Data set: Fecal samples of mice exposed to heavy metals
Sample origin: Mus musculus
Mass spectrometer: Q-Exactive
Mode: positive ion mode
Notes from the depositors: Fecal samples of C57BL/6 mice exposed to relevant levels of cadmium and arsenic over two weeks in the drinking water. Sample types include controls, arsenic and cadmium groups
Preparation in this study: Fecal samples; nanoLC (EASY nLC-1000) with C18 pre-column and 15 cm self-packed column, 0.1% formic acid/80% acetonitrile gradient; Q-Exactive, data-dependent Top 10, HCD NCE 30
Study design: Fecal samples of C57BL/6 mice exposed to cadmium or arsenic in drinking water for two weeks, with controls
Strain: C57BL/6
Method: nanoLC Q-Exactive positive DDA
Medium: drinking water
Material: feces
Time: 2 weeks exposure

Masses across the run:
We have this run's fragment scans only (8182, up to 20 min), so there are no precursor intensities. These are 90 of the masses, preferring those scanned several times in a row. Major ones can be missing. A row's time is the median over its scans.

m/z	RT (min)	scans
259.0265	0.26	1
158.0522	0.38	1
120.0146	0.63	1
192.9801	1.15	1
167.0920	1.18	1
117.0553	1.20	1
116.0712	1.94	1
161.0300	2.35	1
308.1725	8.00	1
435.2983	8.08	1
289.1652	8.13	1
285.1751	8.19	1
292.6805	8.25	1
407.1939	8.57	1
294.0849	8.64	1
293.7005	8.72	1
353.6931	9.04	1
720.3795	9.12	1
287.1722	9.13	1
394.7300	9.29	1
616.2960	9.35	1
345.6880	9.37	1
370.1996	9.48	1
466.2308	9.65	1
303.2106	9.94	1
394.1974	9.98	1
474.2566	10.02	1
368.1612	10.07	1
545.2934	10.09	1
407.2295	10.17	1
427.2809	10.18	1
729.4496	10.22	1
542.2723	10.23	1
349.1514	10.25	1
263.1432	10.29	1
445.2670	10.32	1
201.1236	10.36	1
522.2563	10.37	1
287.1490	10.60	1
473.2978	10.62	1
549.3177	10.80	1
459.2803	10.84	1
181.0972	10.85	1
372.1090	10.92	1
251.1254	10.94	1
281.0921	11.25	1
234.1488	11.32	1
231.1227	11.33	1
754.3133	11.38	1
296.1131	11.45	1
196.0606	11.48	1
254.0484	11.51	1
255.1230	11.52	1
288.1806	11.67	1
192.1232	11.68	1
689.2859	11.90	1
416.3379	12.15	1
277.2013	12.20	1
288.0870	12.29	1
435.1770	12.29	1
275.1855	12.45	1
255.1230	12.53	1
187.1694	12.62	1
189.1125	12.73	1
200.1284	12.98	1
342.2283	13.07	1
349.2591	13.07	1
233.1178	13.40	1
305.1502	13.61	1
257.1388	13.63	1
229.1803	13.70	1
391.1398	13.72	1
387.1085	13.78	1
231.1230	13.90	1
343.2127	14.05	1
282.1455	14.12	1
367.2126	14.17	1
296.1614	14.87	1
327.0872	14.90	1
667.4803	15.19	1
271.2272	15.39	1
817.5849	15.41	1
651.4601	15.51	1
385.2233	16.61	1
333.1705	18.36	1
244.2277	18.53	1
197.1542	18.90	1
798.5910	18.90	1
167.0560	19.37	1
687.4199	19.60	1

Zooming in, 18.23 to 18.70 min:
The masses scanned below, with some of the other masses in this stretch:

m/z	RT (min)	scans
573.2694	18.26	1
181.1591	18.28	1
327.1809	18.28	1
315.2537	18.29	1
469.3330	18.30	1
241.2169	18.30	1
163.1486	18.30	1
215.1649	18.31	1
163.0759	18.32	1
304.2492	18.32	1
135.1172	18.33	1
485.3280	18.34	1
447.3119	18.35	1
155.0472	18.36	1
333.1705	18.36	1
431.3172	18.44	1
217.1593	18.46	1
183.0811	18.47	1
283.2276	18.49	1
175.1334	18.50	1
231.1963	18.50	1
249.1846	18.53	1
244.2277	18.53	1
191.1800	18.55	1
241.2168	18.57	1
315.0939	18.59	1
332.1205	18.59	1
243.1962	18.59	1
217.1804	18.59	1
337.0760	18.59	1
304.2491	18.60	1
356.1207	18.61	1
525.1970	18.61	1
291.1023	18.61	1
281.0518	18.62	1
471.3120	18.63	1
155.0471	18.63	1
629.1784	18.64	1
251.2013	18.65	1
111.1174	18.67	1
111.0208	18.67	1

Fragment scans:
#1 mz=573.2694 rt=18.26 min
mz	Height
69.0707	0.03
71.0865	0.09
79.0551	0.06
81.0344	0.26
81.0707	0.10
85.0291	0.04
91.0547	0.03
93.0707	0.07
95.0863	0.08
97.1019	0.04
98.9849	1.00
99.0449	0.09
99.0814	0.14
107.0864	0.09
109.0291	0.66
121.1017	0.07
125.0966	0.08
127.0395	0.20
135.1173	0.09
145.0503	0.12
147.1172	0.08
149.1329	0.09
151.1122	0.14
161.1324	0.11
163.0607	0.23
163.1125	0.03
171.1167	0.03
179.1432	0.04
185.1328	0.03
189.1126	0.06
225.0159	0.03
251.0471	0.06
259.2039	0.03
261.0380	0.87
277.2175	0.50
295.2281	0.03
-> Ranked ion formulas (unconfirmed): C24H46O13P+, score 0.12. Fragments with one fitting formula: 149.1329 C11H17+, 147.1172 C11H15+, 135.1173 C10H15+, 127.0395 C6H7O3+, 125.0966 C8H13O+, 121.1017 C9H13+, 109.0291 C6H5O2+, 107.0864 C8H11+, 99.0814 C6H11O+, 99.0449 C5H7O2+, 95.0863 C7H11+, 93.0707 C7H9+, 81.0707 C6H9+, 81.0344 C5H5O+, 79.0551 C6H7+, 71.0865 C5H11+.

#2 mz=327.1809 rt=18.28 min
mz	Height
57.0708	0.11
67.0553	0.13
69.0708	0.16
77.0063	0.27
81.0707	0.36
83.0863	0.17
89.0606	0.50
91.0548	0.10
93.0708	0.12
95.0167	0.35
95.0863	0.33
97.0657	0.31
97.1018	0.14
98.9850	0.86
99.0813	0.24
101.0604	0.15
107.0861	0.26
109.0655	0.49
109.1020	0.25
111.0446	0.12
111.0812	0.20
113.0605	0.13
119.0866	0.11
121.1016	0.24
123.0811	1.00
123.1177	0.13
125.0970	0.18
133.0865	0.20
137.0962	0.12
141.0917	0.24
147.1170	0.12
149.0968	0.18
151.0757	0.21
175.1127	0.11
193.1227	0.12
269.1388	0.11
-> Precursor loses C6H12O6 to 147.1170. Fragments with one fitting formula: 149.0968 C10H13O+, 147.1170 C11H15+, 141.0917 C8H13O2+, 133.0865 C6H13O3+, 125.0970 C8H13O+, 123.1177 C9H15+, 123.0811 C8H11O+, 121.1016 C9H13+, 119.0866 C9H11+, 113.0605 C6H9O2+, 111.0812 C7H11O+, 111.0446 C6H7O2+, 109.1020 C8H13+, 109.0655 C7H9O+, 107.0861 C8H11+, 101.0604 C5H9O2+, 99.0813 C6H11O+, 97.1018 C7H13+, 97.0657 C6H9O+, 95.0863 C7H11+, 93.0708 C7H9+, 91.0548 C7H7+, 89.0606 C4H9O2+, 83.0863 C6H11+, 81.0707 C6H9+, 69.0708 C5H9+, 67.0553 C5H7+, 57.0708 C4H9+. Commonly read as 133.0865 (polyethylene glycol unit), 89.0606 (polyethylene glycol unit), though other structures fit.

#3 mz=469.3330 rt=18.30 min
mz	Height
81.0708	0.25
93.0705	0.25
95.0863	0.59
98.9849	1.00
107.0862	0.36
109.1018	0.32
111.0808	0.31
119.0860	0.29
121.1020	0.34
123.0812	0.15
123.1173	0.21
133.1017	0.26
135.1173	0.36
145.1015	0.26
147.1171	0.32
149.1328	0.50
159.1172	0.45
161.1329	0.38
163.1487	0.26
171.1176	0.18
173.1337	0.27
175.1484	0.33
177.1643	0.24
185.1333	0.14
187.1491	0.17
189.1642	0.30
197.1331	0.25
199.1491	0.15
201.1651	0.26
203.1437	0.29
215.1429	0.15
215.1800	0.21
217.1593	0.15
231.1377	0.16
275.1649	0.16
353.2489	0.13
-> Composition C30H45O4+; not identified further. Confidence 1.00.
Assigned peaks:
- 353.2489 C24H33O2+
- 275.1649 C17H23O3+
- 217.1593 C15H21O+
- 215.1800 C16H23+
- 203.1437 C14H19O+
- 201.1651 C15H21+
- 199.1491 C15H19+
- 197.1331 C15H17+
- 189.1642 C14H21+
- 187.1491 C14H19+
- 185.1333 C14H17+
- 177.1643 C13H21+
- 175.1484 C13H19+
- 173.1337 C13H17+
- 171.1176 C13H15+
- 163.1487 C12H19+
- 161.1329 C12H17+
- 159.1172 C12H15+
- 149.1328 C11H17+
- 147.1171 C11H15+
- 145.1015 C11H13+
- 135.1173 C10H15+
- 133.1017 C10H13+
- 123.1173 C9H15+
- 123.0812 C8H11O+
- 121.1020 C9H13+
- 119.0860 C9H11+
- 111.0808 C7H11O+
- 109.1018 C8H13+
- 107.0862 C8H11+
- 95.0863 C7H11+
- 93.0705 C7H9+
- 81.0708 C6H9+

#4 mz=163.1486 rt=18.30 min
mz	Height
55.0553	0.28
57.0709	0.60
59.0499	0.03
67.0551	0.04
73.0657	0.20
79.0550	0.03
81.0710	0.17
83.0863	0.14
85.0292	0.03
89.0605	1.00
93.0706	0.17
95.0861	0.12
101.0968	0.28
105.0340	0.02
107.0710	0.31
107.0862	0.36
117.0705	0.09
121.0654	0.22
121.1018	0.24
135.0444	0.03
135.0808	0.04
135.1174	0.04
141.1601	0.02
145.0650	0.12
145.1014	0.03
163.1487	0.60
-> Tentative composition C12H19+. May be an in-source fragment.

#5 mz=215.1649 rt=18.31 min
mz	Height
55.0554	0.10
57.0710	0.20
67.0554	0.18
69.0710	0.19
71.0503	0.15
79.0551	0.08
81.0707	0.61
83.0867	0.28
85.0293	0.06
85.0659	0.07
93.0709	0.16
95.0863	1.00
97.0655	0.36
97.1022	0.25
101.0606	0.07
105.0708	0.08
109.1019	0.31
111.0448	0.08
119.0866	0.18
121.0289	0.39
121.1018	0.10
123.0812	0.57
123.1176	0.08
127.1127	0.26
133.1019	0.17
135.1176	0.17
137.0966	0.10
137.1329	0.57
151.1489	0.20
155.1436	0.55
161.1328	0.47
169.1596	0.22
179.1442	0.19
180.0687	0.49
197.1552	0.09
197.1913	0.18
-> C12H23O3+; most likely C12H22O3 as [M+H]+. No structure assigned. Confidence 0.88.
Assigned peaks:
- 197.1552 C12H21O2+ loss of H2O
- 179.1442 C12H19O+ loss of 2 H2O
- 169.1596 C11H21O+ loss of CH2O2
- 161.1328 C12H17+ loss of 3 H2O
- 155.1436 C10H19O+ loss of C2H4O2
- 151.1489 C11H19+ loss of CH2O2 + H2O
- 137.1329 C10H17+ loss of C2H6O3
- 137.0966 C9H13O+
- 135.1176 C10H15+
- 133.1019 C10H13+
- 127.1127 C8H15O+ loss of C4H8O2
- 123.1176 C9H15+ loss of C3H8O3
- 121.1018 C9H13+
- 119.0866 C9H11+
- 111.0448 C6H7O2+
- 109.1019 C8H13+
- 105.0708 C8H9+
- 101.0606 C5H9O2+
- 97.1022 C7H13+
- 97.0655 C6H9O+
- 95.0863 C7H11+
- 93.0709 C7H9+
- 85.0659 C5H9O+
- 85.0293 C4H5O2+
- 83.0867 C6H11+
- 81.0707 C6H9+
- 79.0551 C6H7+
- 71.0503 C4H7O+
- 69.0710 C5H9+
- 67.0554 C5H7+
- 57.0710 C4H9+
- 55.0554 C4H7+

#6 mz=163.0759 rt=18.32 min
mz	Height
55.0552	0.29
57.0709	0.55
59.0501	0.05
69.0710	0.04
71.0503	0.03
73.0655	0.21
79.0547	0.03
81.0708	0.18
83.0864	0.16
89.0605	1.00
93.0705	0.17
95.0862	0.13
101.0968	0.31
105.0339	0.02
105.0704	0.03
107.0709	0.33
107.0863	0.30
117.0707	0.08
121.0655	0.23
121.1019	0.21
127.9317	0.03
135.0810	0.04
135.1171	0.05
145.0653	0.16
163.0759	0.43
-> Composition C10H11O2+; not identified further.

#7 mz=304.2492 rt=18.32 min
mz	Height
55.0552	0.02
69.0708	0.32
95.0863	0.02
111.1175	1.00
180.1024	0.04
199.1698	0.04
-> [M+NH4]+ of C16H30O4, probably 2,2,4-Trimethyl-1,3-pentadienol diisobutyrate, CC(C)C(=O)OCC(C)(C)C(OC(=O)C(C)C)C(C)C. Confidence 0.86. Class: Carboxylic acids and derivatives.
Candidates for C16H30O4 [M+NH4]+, with the chance of each:
- 2,2,4-Trimethyl-1,3-pentadienol diisobutyrate, CC(C)C(=O)OCC(C)(C)C(OC(=O)C(C)C)C(C)C, p=0.86
- (3-butanoyloxy-2,2,4-trimethylpentyl) butanoate, CCCC(=O)OCC(C)(C)C(OC(=O)CCC)C(C)C, p=0.04
- other, p=0.10
Assigned peaks:
- 199.1698 C12H23O2+
- 111.1175 C8H15+
- 69.0708 C5H9+

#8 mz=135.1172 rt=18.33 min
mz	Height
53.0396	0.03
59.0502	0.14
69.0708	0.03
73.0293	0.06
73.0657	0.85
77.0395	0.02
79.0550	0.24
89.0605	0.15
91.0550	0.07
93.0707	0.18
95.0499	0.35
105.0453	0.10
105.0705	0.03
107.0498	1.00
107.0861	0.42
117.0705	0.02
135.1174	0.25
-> Composition C10H15+; not identified further. Much of the strong signal is not assigned to this ion.

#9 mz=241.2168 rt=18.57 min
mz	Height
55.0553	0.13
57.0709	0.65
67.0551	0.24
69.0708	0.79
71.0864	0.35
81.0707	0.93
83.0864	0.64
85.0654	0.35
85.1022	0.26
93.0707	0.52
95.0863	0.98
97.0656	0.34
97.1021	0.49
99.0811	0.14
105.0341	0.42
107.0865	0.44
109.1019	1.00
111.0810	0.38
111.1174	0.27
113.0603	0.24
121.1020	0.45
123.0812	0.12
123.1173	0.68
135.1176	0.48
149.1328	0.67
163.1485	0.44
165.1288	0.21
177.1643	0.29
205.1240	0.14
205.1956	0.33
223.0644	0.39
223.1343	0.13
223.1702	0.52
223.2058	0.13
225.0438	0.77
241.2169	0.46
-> C15H29O2+; most likely C15H28O2 as [M+H]+. No structure assigned. Confidence 0.93. Class: Fatty Acyls.
Assigned peaks:
- 241.2169 C15H29O2+ (precursor)
- 223.2058 C15H27O+ loss of H2O
- 205.1956 C15H25+ loss of 2 H2O
- 177.1643 C13H21+
- 163.1485 C12H19+
- 123.1173 C9H15+
- 123.0812 C8H11O+
- 121.1020 C9H13+
- 113.0603 C6H9O2+
- 111.1174 C8H15+
- 111.0810 C7H11O+
- 109.1019 C8H13+
- 107.0865 C8H11+
- 99.0811 C6H11O+
- 97.1021 C7H13+
- 97.0656 C6H9O+
- 95.0863 C7H11+
- 93.0707 C7H9+
- 85.1022 C6H13+
- 85.0654 C5H9O+
- 83.0864 C6H11+
- 81.0707 C6H9+
- 71.0864 C5H11+
- 69.0708 C5H9+
- 67.0551 C5H7+
- 57.0709 C4H9+
- 55.0553 C4H7+

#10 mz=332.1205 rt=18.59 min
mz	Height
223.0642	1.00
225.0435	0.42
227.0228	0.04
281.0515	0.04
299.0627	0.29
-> Reads as siloxane background ion. Confidence 0.95.

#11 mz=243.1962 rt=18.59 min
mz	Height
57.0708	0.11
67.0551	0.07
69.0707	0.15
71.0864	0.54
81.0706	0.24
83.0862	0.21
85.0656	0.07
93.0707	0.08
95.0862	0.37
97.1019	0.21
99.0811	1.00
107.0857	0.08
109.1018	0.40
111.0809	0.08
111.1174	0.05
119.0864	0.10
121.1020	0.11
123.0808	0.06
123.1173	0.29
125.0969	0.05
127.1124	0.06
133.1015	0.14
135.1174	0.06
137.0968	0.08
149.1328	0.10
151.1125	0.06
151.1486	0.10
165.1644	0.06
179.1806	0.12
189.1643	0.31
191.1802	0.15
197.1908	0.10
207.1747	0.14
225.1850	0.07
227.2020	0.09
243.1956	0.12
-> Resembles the [M+H-H2O]+ spectrum of 9,10-Dihydroxystearic acid (CCCCCCCCC(O)C(O)CCCCCCCC(=O)O, m/z 299.2581); the precursor differs by -C4H8. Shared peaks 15, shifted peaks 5. That gives C14H27O3+. Treat the relationship as a lead only.
Assigned peaks:
- 243.1956 C14H27O3+ (precursor)
- 207.1747 C14H23O+ loss of 2 H2O
- 197.1908 C13H25O+ loss of CH2O2
- 189.1643 C14H21+ loss of 3 H2O
- 133.1015 C10H13+
- 123.1173 C9H15+
- 111.1174 C8H15+
- 109.1018 C8H13+
- 99.0811 C6H11O+
- 97.1019 C7H13+
- 95.0862 C7H11+
- 85.0656 C5H9O+
- 83.0862 C6H11+
- 81.0706 C6H9+
- 71.0864 C5H11+
- 69.0707 C5H9+
- 67.0551 C5H7+
- 57.0708 C4H9+

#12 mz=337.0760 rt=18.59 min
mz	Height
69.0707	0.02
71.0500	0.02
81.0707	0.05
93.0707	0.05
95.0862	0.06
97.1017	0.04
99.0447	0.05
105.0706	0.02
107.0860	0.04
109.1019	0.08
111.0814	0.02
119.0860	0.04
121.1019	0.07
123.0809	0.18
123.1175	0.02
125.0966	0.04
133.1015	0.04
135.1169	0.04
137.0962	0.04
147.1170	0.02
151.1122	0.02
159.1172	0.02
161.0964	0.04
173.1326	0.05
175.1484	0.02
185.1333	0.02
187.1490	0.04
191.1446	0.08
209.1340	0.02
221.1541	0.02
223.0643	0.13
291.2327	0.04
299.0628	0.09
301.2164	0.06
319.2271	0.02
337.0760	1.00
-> Fragments with one fitting formula: 159.1172 C12H15+, 147.1170 C11H15+, 135.1169 C10H15+, 133.1015 C10H13+, 125.0966 C8H13O+, 123.1175 C9H15+, 123.0809 C8H11O+, 121.1019 C9H13+, 119.0860 C9H11+, 111.0814 C7H11O+, 109.1019 C8H13+, 107.0860 C8H11+, 105.0706 C8H9+, 99.0447 C5H7O2+, 97.1017 C7H13+, 95.0862 C7H11+, 93.0707 C7H9+, 81.0707 C6H9+, 71.0500 C4H7O+, 69.0707 C5H9+.

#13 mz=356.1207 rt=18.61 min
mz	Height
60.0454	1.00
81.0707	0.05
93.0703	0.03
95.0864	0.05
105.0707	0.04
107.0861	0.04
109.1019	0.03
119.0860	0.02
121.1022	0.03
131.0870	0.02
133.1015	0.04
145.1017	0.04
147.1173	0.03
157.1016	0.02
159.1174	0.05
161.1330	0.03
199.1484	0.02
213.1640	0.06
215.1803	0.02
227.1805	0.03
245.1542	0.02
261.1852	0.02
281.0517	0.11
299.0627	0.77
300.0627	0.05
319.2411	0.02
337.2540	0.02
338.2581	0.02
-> Fragments with one fitting formula: 95.0864 C7H11+, 81.0707 C6H9+, 60.0454 C2H6NO+.

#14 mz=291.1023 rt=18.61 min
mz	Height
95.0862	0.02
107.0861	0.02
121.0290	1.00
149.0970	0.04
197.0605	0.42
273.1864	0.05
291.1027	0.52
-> Composition C19H15O3+; not identified further. Confidence 0.99. Class: Benzene and substituted derivatives.
Assigned peaks:
- 291.1027 C19H15O3+ (precursor)
- 197.0605 C13H9O2+ loss of C6H6O
- 121.0290 C7H5O2+

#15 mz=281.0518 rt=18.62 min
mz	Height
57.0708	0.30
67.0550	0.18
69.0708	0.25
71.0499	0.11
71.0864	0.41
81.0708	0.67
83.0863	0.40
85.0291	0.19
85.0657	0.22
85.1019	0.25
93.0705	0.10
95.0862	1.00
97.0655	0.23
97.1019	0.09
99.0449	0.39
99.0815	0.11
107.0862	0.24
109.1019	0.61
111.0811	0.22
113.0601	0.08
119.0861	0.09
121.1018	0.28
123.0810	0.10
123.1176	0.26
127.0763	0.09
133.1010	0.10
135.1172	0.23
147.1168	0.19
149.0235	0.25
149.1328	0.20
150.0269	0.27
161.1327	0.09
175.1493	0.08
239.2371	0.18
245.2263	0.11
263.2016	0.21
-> Fragments with one fitting formula: 85.0291 C4H5O2+, 71.0864 C5H11+, 71.0499 C4H7O+, 69.0708 C5H9+, 67.0550 C5H7+, 57.0708 C4H9+.

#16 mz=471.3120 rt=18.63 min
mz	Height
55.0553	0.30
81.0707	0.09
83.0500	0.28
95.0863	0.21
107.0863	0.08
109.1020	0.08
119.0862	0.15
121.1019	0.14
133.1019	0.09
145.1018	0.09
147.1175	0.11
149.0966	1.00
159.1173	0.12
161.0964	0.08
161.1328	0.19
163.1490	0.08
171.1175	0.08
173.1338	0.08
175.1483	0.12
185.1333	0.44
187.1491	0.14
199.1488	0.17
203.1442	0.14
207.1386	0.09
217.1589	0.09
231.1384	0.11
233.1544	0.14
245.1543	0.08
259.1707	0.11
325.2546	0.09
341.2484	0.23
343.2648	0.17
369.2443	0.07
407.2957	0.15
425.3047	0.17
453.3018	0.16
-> Composition C29H43O5+; not identified further. Confidence 0.98.
Assigned peaks:
- 453.3018 C29H41O4+ loss of H2O
- 407.2957 C28H39O2+ loss of CH2O2 + H2O
- 369.2443 C24H33O3+
- 343.2648 C23H35O2+
- 341.2484 C23H33O2+
- 325.2546 C23H33O+
- 259.1707 C17H23O2+
- 245.1543 C16H21O2+
- 233.1544 C15H21O2+
- 231.1384 C15H19O2+
- 217.1589 C15H21O+
- 207.1386 C13H19O2+
- 203.1442 C14H19O+
- 199.1488 C15H19+
- 187.1491 C14H19+
- 185.1333 C14H17+
- 175.1483 C13H19+
- 173.1338 C13H17+
- 171.1175 C13H15+
- 163.1490 C12H19+
- 161.1328 C12H17+
- 161.0964 C11H13O+
- 159.1173 C12H15+
- 149.0966 C10H13O+
- 147.1175 C11H15+
- 145.1018 C11H13+
- 133.1019 C10H13+
- 121.1019 C9H13+
- 119.0862 C9H11+
- 109.1020 C8H13+
- 107.0863 C8H11+
- 95.0863 C7H11+
- 83.0500 C5H7O+
- 81.0707 C6H9+
- 55.0553 C4H7+

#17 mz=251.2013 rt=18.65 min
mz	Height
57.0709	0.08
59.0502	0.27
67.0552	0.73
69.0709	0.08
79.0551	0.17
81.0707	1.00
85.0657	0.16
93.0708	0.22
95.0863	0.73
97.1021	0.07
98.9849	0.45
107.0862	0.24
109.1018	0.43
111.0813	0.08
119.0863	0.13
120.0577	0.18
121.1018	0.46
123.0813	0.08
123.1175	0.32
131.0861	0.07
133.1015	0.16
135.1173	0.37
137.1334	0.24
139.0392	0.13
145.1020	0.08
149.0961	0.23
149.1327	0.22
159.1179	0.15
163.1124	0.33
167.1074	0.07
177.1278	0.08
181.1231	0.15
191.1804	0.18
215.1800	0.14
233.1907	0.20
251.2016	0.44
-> C16H27O2+; most likely C16H26O2 as [M+H]+. No structure assigned. Confidence 0.85.
Assigned peaks:
- 251.2016 C16H27O2+ (precursor)
- 233.1907 C16H25O+ loss of H2O
- 215.1800 C16H23+ loss of 2 H2O
- 191.1804 C14H23+ loss of C2H4O2
- 181.1231 C11H17O2+ loss of C5H10
- 177.1278 C12H17O+ loss of C4H10O
- 167.1074 C10H15O2+ loss of C6H12
- 163.1124 C11H15O+ loss of C5H12O
- 149.1327 C11H17+
- 149.0961 C10H13O+
- 137.1334 C10H17+
- 135.1173 C10H15+
- 133.1015 C10H13+
- 131.0861 C10H11+
- 123.1175 C9H15+
- 123.0813 C8H11O+
- 121.1018 C9H13+
- 120.0577 C8H8O+•
- 119.0863 C9H11+
- 111.0813 C7H11O+
- 109.1018 C8H13+
- 107.0862 C8H11+
- 97.1021 C7H13+
- 95.0863 C7H11+
- 93.0708 C7H9+
- 85.0657 C5H9O+
- 81.0707 C6H9+
- 79.0551 C6H7+
- 69.0709 C5H9+
- 67.0552 C5H7+
- 59.0502 C3H7O+
- 57.0709 C4H9+

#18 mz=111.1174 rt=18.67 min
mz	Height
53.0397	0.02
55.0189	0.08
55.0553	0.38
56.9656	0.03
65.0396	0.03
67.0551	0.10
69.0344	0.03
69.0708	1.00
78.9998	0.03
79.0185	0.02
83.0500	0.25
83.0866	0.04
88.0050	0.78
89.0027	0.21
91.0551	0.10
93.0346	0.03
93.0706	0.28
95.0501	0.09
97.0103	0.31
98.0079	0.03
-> Composition C8H15+; not identified further.

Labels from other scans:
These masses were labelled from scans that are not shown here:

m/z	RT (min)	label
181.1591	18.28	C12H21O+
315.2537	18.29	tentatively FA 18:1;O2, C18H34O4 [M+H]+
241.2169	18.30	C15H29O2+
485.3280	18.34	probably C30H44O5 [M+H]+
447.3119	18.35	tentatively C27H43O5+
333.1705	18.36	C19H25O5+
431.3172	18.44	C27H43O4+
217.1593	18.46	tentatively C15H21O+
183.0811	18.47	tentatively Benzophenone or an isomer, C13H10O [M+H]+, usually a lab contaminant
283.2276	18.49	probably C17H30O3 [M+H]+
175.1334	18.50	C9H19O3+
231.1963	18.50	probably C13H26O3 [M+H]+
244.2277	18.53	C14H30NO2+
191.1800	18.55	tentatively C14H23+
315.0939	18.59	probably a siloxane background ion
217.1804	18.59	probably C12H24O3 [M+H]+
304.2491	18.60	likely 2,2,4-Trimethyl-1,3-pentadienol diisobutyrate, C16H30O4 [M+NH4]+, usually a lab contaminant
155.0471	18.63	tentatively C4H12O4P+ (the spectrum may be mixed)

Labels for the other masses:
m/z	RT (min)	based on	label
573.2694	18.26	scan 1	no label
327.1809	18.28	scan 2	no label
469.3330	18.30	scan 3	C30H45O4+
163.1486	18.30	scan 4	tentatively C12H19+
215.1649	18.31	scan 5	probably C12H22O3 [M+H]+
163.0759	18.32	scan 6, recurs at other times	probably C10H11O2+ (perhaps background, or a peak's tail)
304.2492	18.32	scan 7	likely 2,2,4-Trimethyl-1,3-pentadienol diisobutyrate, C16H30O4 [M+NH4]+, usually a lab contaminant
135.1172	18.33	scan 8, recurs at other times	probably C10H15+ (the spectrum may be mixed) (perhaps background, or a peak's tail)
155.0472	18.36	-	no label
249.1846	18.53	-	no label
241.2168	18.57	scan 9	probably C15H28O2 [M+H]+
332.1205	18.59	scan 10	probably a siloxane background ion
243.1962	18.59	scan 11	C14H27O3+
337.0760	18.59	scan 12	no label
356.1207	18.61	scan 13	no label
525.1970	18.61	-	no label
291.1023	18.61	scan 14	C19H15O3+
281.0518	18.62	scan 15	no label
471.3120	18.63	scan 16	C29H43O5+
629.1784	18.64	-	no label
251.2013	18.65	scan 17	probably C16H26O2 [M+H]+
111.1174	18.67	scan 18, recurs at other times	probably C8H15+ (perhaps background, or a peak's tail)
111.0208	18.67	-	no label